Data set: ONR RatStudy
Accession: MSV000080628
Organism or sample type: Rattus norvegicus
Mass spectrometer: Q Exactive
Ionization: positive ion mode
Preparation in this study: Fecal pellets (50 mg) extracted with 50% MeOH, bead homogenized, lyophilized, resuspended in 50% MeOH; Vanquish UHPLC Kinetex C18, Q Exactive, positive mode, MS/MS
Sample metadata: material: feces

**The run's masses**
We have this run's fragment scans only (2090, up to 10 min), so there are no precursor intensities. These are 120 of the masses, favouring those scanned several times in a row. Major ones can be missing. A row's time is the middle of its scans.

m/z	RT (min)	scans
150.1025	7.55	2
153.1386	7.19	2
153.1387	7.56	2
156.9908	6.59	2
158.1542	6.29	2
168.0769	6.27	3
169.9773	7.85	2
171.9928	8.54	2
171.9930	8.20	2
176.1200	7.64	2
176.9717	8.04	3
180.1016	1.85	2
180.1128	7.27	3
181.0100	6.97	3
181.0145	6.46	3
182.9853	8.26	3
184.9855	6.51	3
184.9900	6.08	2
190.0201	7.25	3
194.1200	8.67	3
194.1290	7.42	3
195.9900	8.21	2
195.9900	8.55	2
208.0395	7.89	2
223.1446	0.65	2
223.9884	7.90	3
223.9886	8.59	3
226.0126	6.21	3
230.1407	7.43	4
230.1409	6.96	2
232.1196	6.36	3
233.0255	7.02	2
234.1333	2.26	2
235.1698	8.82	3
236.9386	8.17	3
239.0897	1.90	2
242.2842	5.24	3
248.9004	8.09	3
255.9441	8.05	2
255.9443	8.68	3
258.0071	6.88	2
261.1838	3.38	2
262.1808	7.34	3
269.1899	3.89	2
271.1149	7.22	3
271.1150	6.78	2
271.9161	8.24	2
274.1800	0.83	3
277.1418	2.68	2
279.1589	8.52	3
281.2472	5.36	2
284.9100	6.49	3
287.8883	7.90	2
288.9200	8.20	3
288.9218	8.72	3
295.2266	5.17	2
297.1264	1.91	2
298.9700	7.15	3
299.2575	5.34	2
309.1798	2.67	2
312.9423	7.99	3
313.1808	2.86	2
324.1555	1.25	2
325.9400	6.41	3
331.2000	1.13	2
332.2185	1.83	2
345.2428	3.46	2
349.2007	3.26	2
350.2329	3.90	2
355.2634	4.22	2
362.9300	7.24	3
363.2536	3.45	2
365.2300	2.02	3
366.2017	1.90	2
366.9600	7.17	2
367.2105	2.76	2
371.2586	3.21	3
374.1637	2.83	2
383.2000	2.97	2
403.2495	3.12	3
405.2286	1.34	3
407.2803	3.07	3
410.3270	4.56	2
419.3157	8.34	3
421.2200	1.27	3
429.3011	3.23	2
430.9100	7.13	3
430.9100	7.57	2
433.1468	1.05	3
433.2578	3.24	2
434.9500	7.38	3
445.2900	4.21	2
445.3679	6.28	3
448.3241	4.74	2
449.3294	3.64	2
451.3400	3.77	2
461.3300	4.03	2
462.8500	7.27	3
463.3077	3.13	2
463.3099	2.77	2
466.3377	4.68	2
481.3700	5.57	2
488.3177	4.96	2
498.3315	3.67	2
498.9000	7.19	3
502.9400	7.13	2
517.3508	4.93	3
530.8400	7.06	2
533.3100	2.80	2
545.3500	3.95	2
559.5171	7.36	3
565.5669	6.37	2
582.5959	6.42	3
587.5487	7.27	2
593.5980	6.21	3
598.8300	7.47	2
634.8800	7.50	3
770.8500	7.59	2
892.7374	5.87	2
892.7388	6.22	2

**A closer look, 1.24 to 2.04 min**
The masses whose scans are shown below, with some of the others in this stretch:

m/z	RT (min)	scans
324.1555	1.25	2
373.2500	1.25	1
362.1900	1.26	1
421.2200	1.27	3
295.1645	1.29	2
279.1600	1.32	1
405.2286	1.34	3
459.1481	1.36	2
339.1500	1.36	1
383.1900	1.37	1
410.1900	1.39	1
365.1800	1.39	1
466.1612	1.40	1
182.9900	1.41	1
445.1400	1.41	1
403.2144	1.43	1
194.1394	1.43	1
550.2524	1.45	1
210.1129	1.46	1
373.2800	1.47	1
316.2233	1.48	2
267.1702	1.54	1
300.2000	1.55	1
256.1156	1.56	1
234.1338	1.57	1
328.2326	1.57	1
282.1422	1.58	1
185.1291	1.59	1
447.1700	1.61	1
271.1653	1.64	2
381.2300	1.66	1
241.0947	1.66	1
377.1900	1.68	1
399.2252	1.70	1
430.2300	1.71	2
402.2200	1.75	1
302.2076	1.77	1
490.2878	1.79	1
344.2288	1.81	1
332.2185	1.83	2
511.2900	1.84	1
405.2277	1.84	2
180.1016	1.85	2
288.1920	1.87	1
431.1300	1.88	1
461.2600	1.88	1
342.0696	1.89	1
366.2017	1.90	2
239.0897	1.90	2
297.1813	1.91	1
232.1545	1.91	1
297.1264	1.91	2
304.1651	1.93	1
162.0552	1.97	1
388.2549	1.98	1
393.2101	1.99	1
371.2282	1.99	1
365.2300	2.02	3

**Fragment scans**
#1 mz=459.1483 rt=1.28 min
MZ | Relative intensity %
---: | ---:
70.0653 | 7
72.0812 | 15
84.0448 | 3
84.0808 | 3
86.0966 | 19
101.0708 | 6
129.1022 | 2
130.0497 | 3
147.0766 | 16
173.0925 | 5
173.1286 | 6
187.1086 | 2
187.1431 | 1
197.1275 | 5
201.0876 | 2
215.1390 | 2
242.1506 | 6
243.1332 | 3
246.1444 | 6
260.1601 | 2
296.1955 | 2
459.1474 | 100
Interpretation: Small ions: 130.0497 C5H8NO3+, 101.0708 C4H9N2O+, 86.0966 C5H12N+, 84.0808 C5H10N+, 84.0448 C4H6NO+, 72.0812 C4H10N+, 70.0653 C4H8N+.

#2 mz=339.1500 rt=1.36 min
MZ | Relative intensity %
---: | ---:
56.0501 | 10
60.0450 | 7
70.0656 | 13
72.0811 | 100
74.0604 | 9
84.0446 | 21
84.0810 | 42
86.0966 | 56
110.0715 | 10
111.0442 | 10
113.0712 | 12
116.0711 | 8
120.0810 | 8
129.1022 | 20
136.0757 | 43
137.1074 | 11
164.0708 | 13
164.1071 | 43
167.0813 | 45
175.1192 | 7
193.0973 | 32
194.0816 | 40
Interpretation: Small ions: 137.1074 C8H13N2+, 120.0810 C8H10N+, 116.0711 C5H10NO2+, 113.0712 C5H9N2O+, 86.0966 C5H12N+, 84.0810 C5H10N+, 84.0446 C4H6NO+, 74.0604 C3H8NO+, 72.0811 C4H10N+, 70.0656 C4H8N+, 60.0450 C2H6NO+, 56.0501 C3H6N+.

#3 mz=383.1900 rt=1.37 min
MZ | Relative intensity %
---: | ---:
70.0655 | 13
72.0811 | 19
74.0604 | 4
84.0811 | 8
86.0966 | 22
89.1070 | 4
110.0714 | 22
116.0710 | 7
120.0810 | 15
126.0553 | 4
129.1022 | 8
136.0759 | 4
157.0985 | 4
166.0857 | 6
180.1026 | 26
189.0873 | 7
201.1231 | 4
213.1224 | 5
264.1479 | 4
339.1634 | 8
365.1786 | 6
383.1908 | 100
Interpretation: C15H28N4NaO6+; most likely C15H28N4O6 as [M+Na]+. No structure assigned. Another ion of the same compound would help confirm this.
Peaks: 383.1908 = C15H28N4NaO6+ (precursor); 365.1786 = C15H26N4NaO5+ (loss of H2O); 339.1634 = C13H24N4NaO5+ (loss of C2H4O); 264.1479 = C14H20N2O3+•; 201.1231 = C9H17N2O3+; 189.0873 = C7H13N2O4+; 180.1026 = C10H14NO2+; 166.0857 = C9H12NO2+; 136.0759 = C8H10NO+; 129.1022 = C6H13N2O+; 126.0553 = C6H8NO2+; 120.0810 = C8H10N+; 116.0710 = C5H10NO2+; 110.0714 = C5H8N3+; 89.1070 = C4H13N2+; 86.0966 = C5H12N+; 84.0811 = C5H10N+; 74.0604 = C3H8NO+; 72.0811 = C4H10N+; 70.0655 = C4H8N+

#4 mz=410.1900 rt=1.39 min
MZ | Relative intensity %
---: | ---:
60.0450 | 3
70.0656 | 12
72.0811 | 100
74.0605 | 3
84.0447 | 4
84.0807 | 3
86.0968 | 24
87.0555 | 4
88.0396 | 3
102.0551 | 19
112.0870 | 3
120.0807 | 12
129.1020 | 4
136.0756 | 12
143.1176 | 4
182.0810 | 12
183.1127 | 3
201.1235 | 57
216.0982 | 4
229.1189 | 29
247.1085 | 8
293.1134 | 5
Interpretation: C19H28N3O7+; most likely C19H27N3O7 as [M+H]+. No structure assigned.
Candidates for C19H27N3O7 [M+H]+, with the chance of each: 0.15 Val-Glu-Tyr, CC(C)C(N)C(=O)NC(CCC(=O)O)C(=O)NC(Cc1ccc(O)cc1)C(=O)O; 0.09 Glu-Val-Tyr, CC(C)C(NC(=O)C(N)CCC(=O)O)C(=O)NC(Cc1ccc(O)cc1)C(=O)O; 0.76 none of these
Peaks: 293.1134 = C14H17N2O5+; 247.1085 = C13H15N2O3+; 229.1189 = C10H17N2O4+; 216.0982 = C8H14N3O4+; 201.1235 = C9H17N2O3+; 182.0810 = C9H12NO3+; 136.0756 = C8H10NO+; 120.0807 = C8H10N+; 102.0551 = C4H8NO2+; 87.0555 = C3H7N2O+; 86.0968 = C5H12N+; 84.0447 = C4H6NO+; 72.0811 = C4H10N+; 70.0656 = C4H8N+

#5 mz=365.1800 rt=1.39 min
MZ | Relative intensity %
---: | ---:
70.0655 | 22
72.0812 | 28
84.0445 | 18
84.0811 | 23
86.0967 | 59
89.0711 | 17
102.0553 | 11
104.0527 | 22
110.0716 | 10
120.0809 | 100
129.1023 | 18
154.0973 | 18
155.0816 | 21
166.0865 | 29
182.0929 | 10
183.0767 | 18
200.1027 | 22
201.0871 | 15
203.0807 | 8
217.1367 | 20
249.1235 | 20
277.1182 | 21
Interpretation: C15H26N4NaO5+; most likely C15H26N4O5 as [M+Na]+. No structure assigned. Class: Carboxylic acids and derivatives. Another ion of the same compound would help confirm this.
Peaks: 249.1235 = C13H17N2O3+; 203.0807 = C9H12N2NaO2+; 201.0871 = C8H13N2O4+; 200.1027 = C8H14N3O3+; 183.0767 = C8H11N2O3+; 166.0865 = C9H12NO2+; 155.0816 = C7H11N2O2+; 154.0973 = C7H12N3O+; 129.1023 = C6H13N2O+; 120.0809 = C8H10N+; 110.0716 = C5H8N3+; 102.0553 = C4H8NO2+; 89.0711 = C3H9N2O+; 86.0967 = C5H12N+; 84.0811 = C5H10N+; 84.0445 = C4H6NO+; 72.0812 = C4H10N+; 70.0655 = C4H8N+

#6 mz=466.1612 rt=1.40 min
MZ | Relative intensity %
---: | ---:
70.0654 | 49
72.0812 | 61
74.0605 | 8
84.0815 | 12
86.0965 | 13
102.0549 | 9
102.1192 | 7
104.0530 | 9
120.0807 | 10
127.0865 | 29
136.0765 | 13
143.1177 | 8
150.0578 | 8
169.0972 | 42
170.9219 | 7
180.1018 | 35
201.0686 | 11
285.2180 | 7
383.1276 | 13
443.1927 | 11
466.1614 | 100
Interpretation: Small ions: 136.0765 C8H10NO+, 120.0807 C8H10N+, 102.0549 C4H8NO2+, 86.0965 C5H12N+, 84.0815 C5H10N+, 74.0605 C3H8NO+, 72.0812 C4H10N+, 70.0654 C4H8N+. Candidate ion formulas, none certain: C25H28N3O2S2+ 0.12.

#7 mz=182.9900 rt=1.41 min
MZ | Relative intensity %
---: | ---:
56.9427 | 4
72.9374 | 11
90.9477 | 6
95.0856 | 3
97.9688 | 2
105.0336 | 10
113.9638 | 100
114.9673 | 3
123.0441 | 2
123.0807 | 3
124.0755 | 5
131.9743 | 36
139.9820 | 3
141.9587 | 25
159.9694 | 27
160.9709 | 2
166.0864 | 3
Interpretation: Reads as inorganic or metal-containing ion.

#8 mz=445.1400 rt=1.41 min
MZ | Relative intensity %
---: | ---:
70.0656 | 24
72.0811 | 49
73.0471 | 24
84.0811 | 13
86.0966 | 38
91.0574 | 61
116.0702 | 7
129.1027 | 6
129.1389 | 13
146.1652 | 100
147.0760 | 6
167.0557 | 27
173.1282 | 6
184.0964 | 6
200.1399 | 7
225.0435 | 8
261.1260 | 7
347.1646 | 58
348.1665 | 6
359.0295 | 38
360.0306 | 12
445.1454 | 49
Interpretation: C15H30N2O9PS+; most likely C15H29N2O9PS as [M+H]+. No structure assigned. Class: Carboxylic acids and derivatives. A better scan would help confirm this.
Candidates for C15H29N2O9PS [M+H]+, with the chance of each: 0.13 CC(O)CC(=O)SCCNC(=O)CCNC(=O)C(O)C(C)(C)COP(=O)(O)O (in silico); 0.87 none of these
Peaks: 445.1454 = C15H30N2O9PS+ (precursor); 359.0295 = C9H16N2O9PS+ (loss of C6H14); 347.1646 = C15H27N2O5S+ (loss of H3PO4); 184.0964 = C9H14NO3+; 173.1282 = C8H17N2O2+; 167.0557 = C5H11O6+; 147.0760 = C5H11N2O3+; 129.1389 = C7H17N2+; 129.1027 = C6H13N2O+; 116.0702 = C5H10NO2+; 91.0574 = C4H11S+; 86.0966 = C5H12N+; 84.0811 = C5H10N+; 72.0811 = C4H10N+; 70.0656 = C4H8N+

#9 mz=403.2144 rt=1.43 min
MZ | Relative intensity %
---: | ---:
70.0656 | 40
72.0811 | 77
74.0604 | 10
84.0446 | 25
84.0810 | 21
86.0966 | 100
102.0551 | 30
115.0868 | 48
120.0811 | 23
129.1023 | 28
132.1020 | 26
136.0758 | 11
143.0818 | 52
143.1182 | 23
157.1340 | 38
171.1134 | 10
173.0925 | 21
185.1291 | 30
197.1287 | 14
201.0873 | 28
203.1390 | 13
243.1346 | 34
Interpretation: Small ions: 120.0811 C8H10N+, 115.0868 C5H11N2O+, 102.0551 C4H8NO2+, 86.0966 C5H12N+, 84.0810 C5H10N+, 84.0446 C4H6NO+, 74.0604 C3H8NO+, 72.0811 C4H10N+, 70.0656 C4H8N+.

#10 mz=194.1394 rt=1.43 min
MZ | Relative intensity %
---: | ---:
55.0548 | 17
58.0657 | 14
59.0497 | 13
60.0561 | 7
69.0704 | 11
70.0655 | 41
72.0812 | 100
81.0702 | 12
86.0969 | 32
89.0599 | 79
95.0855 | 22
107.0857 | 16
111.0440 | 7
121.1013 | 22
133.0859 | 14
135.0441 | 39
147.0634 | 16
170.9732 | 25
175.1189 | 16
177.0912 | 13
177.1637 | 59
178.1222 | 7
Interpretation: Ion formula probably C9H16N5+. The call may need more than this one scan.

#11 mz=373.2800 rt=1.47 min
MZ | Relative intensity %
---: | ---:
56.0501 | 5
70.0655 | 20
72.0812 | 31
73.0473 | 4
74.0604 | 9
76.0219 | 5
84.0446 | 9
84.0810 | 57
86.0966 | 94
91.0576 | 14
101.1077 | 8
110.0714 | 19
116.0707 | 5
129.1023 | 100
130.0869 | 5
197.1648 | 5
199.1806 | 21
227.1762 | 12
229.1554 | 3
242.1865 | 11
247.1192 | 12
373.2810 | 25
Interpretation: [M+H]+ of C18H36N4O4; a weak lead is Lys-Ile-Leu, CCC(C)C(NC(=O)C(N)CCCCN)C(=O)NC(CC(C)C)C(=O)O or something close to it. Class: Polypeptides.
Peaks: 373.2810 = C18H37N4O4+ (precursor); 242.1865 = C12H24N3O2+; 227.1762 = C12H23N2O2+; 199.1806 = C11H23N2O+; 197.1648 = C11H21N2O+; 130.0869 = C6H12NO2+; 129.1023 = C6H13N2O+; 116.0707 = C5H10NO2+; 110.0714 = C5H8N3+; 101.1077 = C5H13N2+; 86.0966 = C5H12N+; 84.0810 = C5H10N+; 84.0446 = C4H6NO+; 74.0604 = C3H8NO+; 72.0812 = C4H10N+; 70.0655 = C4H8N+; 56.0501 = C3H6N+

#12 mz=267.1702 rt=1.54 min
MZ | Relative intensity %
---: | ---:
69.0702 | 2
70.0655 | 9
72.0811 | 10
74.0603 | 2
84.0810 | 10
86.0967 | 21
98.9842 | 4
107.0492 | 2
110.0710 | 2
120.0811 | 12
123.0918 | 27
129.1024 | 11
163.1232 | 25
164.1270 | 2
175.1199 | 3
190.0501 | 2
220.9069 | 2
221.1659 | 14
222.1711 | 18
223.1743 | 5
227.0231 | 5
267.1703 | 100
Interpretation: Ion formula probably C14H23N2O3+.
Peaks: 267.1703 = C14H23N2O3+ (precursor); 221.1659 = C13H21N2O+ (loss of CH2O2); 163.1232 = C10H15N2+; 129.1024 = C6H13N2O+; 123.0918 = C7H11N2+; 120.0811 = C8H10N+; 107.0492 = C7H7O+; 86.0967 = C5H12N+; 84.0810 = C5H10N+; 74.0603 = C3H8NO+; 72.0811 = C4H10N+; 70.0655 = C4H8N+; 69.0702 = C5H9+

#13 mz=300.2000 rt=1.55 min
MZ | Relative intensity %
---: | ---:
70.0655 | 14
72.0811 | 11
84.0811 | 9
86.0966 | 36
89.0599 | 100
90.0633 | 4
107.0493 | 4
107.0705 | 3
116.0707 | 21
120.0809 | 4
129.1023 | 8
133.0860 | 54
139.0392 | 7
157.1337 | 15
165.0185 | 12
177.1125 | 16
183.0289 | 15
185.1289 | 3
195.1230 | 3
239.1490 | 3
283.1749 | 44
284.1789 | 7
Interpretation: Ion formula C12H30NO7+; adduct and structure open.
Peaks: 283.1749 = C12H27O7+ (loss of NH3); 139.0392 = C7H7O3+; 133.0860 = C6H13O3+; 89.0599 = C4H9O2+

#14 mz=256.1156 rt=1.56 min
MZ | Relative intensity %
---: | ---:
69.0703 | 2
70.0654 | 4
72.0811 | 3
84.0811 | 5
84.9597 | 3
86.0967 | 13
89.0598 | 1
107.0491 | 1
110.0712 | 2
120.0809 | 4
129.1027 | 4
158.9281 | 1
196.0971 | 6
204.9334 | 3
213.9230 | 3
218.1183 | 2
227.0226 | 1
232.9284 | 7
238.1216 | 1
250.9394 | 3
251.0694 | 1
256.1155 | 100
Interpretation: C10H19NNaO5+; most likely C10H19NO5 as [M+Na]+. No structure assigned. Another ion of the same compound would help confirm this.
Peaks: 256.1155 = C10H19NNaO5+ (precursor); 196.0971 = C10H14NO3+; 120.0809 = C8H10N+; 107.0491 = C7H7O+; 89.0598 = C4H9O2+; 86.0967 = C5H12N+; 84.0811 = C5H10N+; 72.0811 = C4H10N+; 70.0654 = C4H8N+; 69.0703 = C5H9+

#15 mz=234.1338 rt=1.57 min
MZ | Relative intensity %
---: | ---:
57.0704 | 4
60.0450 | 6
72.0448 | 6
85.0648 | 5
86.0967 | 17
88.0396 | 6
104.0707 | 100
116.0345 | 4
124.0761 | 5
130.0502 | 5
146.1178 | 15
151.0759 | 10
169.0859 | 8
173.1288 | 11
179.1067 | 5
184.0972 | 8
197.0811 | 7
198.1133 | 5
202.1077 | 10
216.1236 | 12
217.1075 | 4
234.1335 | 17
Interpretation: Comes out with scan 14, and the two masses fit one molecule, C10H19NO5, as [M+Na]+ there and [M+H]+ here. Tentatively Methyl pantothenate, COC(=O)CCNC(=O)C(O)C(C)(C)CO (C10H19NO5, [M+H]+). Class: Carboxylic acids and derivatives.
Candidates for C10H19NO5 [M+H]+, with the chance of each: 0.61 Methyl pantothenate, COC(=O)CCNC(=O)C(O)C(C)(C)CO; 0.39 none of these
Peaks: 234.1335 = C10H20NO5+ (precursor); 216.1236 = C10H18NO4+ (loss of H2O); 202.1077 = C9H16NO4+ (loss of CH4O); 198.1133 = C10H16NO3+ (loss of 2 H2O); 184.0972 = C9H14NO3+; 169.0859 = C9H13O3+; 151.0759 = C9H11O2+; 146.1178 = C7H16NO2+ (loss of C3H4O3); 130.0502 = C5H8NO3+; 124.0761 = C7H10NO+; 116.0345 = C4H6NO3+; 104.0707 = C4H10NO2+; 88.0396 = C3H6NO2+; 86.0967 = C5H12N+; 85.0648 = C5H9O+; 72.0448 = C3H6NO+; 60.0450 = C2H6NO+

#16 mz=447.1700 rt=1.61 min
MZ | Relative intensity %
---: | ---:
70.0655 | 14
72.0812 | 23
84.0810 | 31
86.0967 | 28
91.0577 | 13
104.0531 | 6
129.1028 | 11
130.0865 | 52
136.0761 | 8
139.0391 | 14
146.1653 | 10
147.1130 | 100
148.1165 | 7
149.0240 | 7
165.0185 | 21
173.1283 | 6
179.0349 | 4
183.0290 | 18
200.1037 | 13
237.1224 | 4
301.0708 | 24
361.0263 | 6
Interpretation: Small ions: 146.1653 C7H20N3+, 86.0967 C5H12N+, 84.0810 C5H10N+, 72.0812 C4H10N+, 70.0655 C4H8N+. Candidate ion formulas, none certain: C21H27N4O5S+ 0.13.

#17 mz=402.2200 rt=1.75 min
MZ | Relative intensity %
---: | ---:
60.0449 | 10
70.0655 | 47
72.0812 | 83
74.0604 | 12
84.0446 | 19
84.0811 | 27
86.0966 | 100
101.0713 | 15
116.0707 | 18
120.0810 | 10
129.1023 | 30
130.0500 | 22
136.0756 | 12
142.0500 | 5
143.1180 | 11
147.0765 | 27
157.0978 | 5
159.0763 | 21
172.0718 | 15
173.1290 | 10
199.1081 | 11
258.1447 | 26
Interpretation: Small ions: 159.0763 C6H11N2O3+, 142.0500 C6H8NO3+, 130.0500 C5H8NO3+, 120.0810 C8H10N+, 116.0707 C5H10NO2+, 101.0713 C4H9N2O+, 86.0966 C5H12N+, 84.0811 C5H10N+, 84.0446 C4H6NO+, 74.0604 C3H8NO+, 72.0812 C4H10N+, 70.0655 C4H8N+, 60.0449 C2H6NO+.

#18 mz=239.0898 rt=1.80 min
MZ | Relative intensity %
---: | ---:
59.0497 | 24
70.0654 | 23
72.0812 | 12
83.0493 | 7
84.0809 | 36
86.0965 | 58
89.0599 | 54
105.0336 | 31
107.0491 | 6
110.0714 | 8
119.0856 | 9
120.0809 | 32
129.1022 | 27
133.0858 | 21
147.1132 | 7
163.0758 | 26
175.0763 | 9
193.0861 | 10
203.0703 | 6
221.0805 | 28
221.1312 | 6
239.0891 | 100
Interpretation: Mass differences fit H2O to 221.0805. Small ions: 120.0809 C8H10N+, 119.0856 C9H11+, 89.0599 C4H9O2+, 86.0965 C5H12N+, 84.0809 C5H10N+, 72.0812 C4H10N+, 70.0654 C4H8N+, 59.0497 C3H7O+.

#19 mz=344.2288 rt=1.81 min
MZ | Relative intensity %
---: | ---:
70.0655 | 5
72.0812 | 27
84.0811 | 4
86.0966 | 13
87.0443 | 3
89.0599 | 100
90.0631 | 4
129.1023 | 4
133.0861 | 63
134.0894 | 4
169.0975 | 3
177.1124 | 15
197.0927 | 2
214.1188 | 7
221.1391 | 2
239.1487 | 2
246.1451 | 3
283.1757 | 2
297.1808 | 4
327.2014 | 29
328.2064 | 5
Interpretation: Ion formula C14H34NO8+; adduct and structure open. Class: Organooxygen compounds.
Peaks: 327.2014 = C14H31O8+ (loss of NH3); 177.1124 = C8H17O4+; 133.0861 = C6H13O3+; 89.0599 = C4H9O2+

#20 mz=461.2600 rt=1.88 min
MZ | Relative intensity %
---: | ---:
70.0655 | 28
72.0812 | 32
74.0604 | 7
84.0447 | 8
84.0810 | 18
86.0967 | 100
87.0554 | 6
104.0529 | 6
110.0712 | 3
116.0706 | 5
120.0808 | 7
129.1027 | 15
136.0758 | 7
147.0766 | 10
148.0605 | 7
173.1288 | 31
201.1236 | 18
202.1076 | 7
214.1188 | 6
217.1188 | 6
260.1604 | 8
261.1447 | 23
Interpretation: C20H37N4O8+; most likely C20H36N4O8 as [M+H]+. No structure assigned.
Peaks: 261.1447 = C11H21N2O5+; 260.1604 = C11H22N3O4+; 217.1188 = C9H17N2O4+; 214.1188 = C9H16N3O3+; 202.1076 = C9H16NO4+; 201.1236 = C9H17N2O3+; 173.1288 = C8H17N2O2+; 148.0605 = C5H10NO4+; 147.0766 = C5H11N2O3+; 136.0758 = C8H10NO+; 129.1027 = C6H13N2O+; 120.0808 = C8H10N+; 116.0706 = C5H10NO2+; 87.0554 = C3H7N2O+; 86.0967 = C5H12N+; 84.0810 = C5H10N+; 84.0447 = C4H6NO+; 74.0604 = C3H8NO+; 72.0812 = C4H10N+; 70.0655 = C4H8N+

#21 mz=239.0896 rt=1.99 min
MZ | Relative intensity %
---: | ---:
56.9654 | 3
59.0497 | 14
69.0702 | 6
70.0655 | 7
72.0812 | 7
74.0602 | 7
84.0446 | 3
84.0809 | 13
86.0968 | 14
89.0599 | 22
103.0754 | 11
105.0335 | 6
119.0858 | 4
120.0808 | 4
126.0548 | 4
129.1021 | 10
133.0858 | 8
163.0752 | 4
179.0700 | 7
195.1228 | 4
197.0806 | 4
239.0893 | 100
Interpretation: Small ions: 120.0808 C8H10N+, 89.0599 C4H9O2+, 86.0968 C5H12N+, 84.0809 C5H10N+, 84.0446 C4H6NO+, 74.0602 C3H8NO+, 72.0812 C4H10N+, 70.0655 C4H8N+, 69.0702 C5H9+, 59.0497 C3H7O+.

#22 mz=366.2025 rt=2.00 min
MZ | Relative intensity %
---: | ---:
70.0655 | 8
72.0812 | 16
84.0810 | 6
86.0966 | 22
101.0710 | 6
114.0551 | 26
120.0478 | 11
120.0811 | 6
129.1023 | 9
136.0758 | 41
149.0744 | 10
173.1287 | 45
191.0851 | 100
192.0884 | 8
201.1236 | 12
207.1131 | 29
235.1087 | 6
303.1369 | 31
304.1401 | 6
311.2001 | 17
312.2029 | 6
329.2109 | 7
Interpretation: C18H28N3O5+; most likely C18H27N3O5 as [M+H]+. No structure assigned. A better scan would help confirm this.
Candidates for C18H27N3O5 [M+H]+, with the chance of each: 0.14 Ile-Ala-Tyr, CCC(C)C(N)C(=O)NC(C)C(=O)NC(Cc1ccc(O)cc1)C(=O)O; 0.08 Ala-Ile-Tyr, CCC(C)C(NC(=O)C(C)N)C(=O)NC(Cc1ccc(O)cc1)C(=O)O; 0.05 Leu-Ala-Tyr, CC(C)CC(N)C(=O)NC(C)C(=O)NC(Cc1ccc(O)cc1)C(=O)O; 0.73 none of these
Peaks: 235.1087 = C12H15N2O3+; 207.1131 = C11H15N2O2+; 201.1236 = C9H17N2O3+; 191.0851 = C15H11+; 173.1287 = C8H17N2O2+; 136.0758 = C8H10NO+; 129.1023 = C6H13N2O+; 120.0811 = C8H10N+; 114.0551 = C5H8NO2+; 101.0710 = C4H9N2O+; 86.0966 = C5H12N+; 84.0810 = C5H10N+; 72.0812 = C4H10N+; 70.0655 = C4H8N+

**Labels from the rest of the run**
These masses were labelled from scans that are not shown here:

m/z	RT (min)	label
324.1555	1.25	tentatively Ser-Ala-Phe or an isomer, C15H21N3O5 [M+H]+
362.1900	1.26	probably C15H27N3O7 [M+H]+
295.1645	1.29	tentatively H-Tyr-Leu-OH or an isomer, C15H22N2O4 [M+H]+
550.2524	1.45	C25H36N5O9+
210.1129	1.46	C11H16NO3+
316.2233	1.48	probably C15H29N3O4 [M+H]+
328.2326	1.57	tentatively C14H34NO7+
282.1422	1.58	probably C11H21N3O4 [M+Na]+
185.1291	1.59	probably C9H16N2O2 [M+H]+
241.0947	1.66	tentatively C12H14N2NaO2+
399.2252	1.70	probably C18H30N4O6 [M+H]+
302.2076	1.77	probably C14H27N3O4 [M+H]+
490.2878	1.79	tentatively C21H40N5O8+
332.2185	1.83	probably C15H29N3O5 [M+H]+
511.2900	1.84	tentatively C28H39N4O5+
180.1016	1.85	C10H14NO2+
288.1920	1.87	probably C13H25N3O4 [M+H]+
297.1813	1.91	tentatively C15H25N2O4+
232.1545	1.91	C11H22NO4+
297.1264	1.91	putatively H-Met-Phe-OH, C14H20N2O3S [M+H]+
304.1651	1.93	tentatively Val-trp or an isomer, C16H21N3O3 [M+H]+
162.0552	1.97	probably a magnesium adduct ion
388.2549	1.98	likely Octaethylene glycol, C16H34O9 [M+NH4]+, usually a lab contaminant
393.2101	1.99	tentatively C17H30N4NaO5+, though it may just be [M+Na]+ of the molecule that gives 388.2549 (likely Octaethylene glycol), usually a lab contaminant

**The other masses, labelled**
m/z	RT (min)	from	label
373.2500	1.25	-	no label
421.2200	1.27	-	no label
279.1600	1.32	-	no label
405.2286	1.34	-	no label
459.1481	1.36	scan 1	no label
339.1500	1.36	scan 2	no label
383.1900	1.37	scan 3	probably C15H28N4O6 [M+Na]+
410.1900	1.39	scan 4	probably C19H27N3O7 [M+H]+
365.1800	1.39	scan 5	probably C15H26N4O5 [M+Na]+
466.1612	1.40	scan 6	no label
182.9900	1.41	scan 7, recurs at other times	probably an inorganic or metal-containing ion (perhaps background, or a peak's tail)
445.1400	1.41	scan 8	probably C15H29N2O9PS [M+H]+
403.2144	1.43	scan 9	no label
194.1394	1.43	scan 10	tentatively C9H16N5+
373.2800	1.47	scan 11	tentatively Lys-Ile-Leu or an isomer, C18H36N4O4 [M+H]+
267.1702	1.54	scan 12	tentatively C14H23N2O3+
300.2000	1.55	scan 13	C12H30NO7+
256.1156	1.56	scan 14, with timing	probably [M+Na]+ of the molecule that gives 234.1338 (tentatively Methyl pantothenate)
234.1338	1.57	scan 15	tentatively Methyl pantothenate, C10H19NO5 [M+H]+
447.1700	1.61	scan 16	no label
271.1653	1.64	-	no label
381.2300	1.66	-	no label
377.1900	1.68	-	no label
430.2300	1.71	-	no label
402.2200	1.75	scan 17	no label
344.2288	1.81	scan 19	C14H34NO8+
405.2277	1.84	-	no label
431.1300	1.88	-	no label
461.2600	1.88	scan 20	probably C20H36N4O8 [M+H]+
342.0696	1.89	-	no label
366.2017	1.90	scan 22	probably C18H27N3O5 [M+H]+
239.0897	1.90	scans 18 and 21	no label
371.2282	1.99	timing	probably [M+H]+ of the molecule that gives 388.2549 (likely Octaethylene glycol), usually a lab contaminant
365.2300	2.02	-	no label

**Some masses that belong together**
- At 1.57 min, 2 masses probably come from one molecule, tentatively Methyl pantothenate (C10H19NO5): 234.1338 [M+H]+ and 256.1156 [M+Na]+.
- At 1.98 min, 2 masses probably come from one molecule, likely Octaethylene glycol (C16H34O9), usually a lab contaminant: 388.2549 [M+NH4]+ and 371.2282 [M+H]+.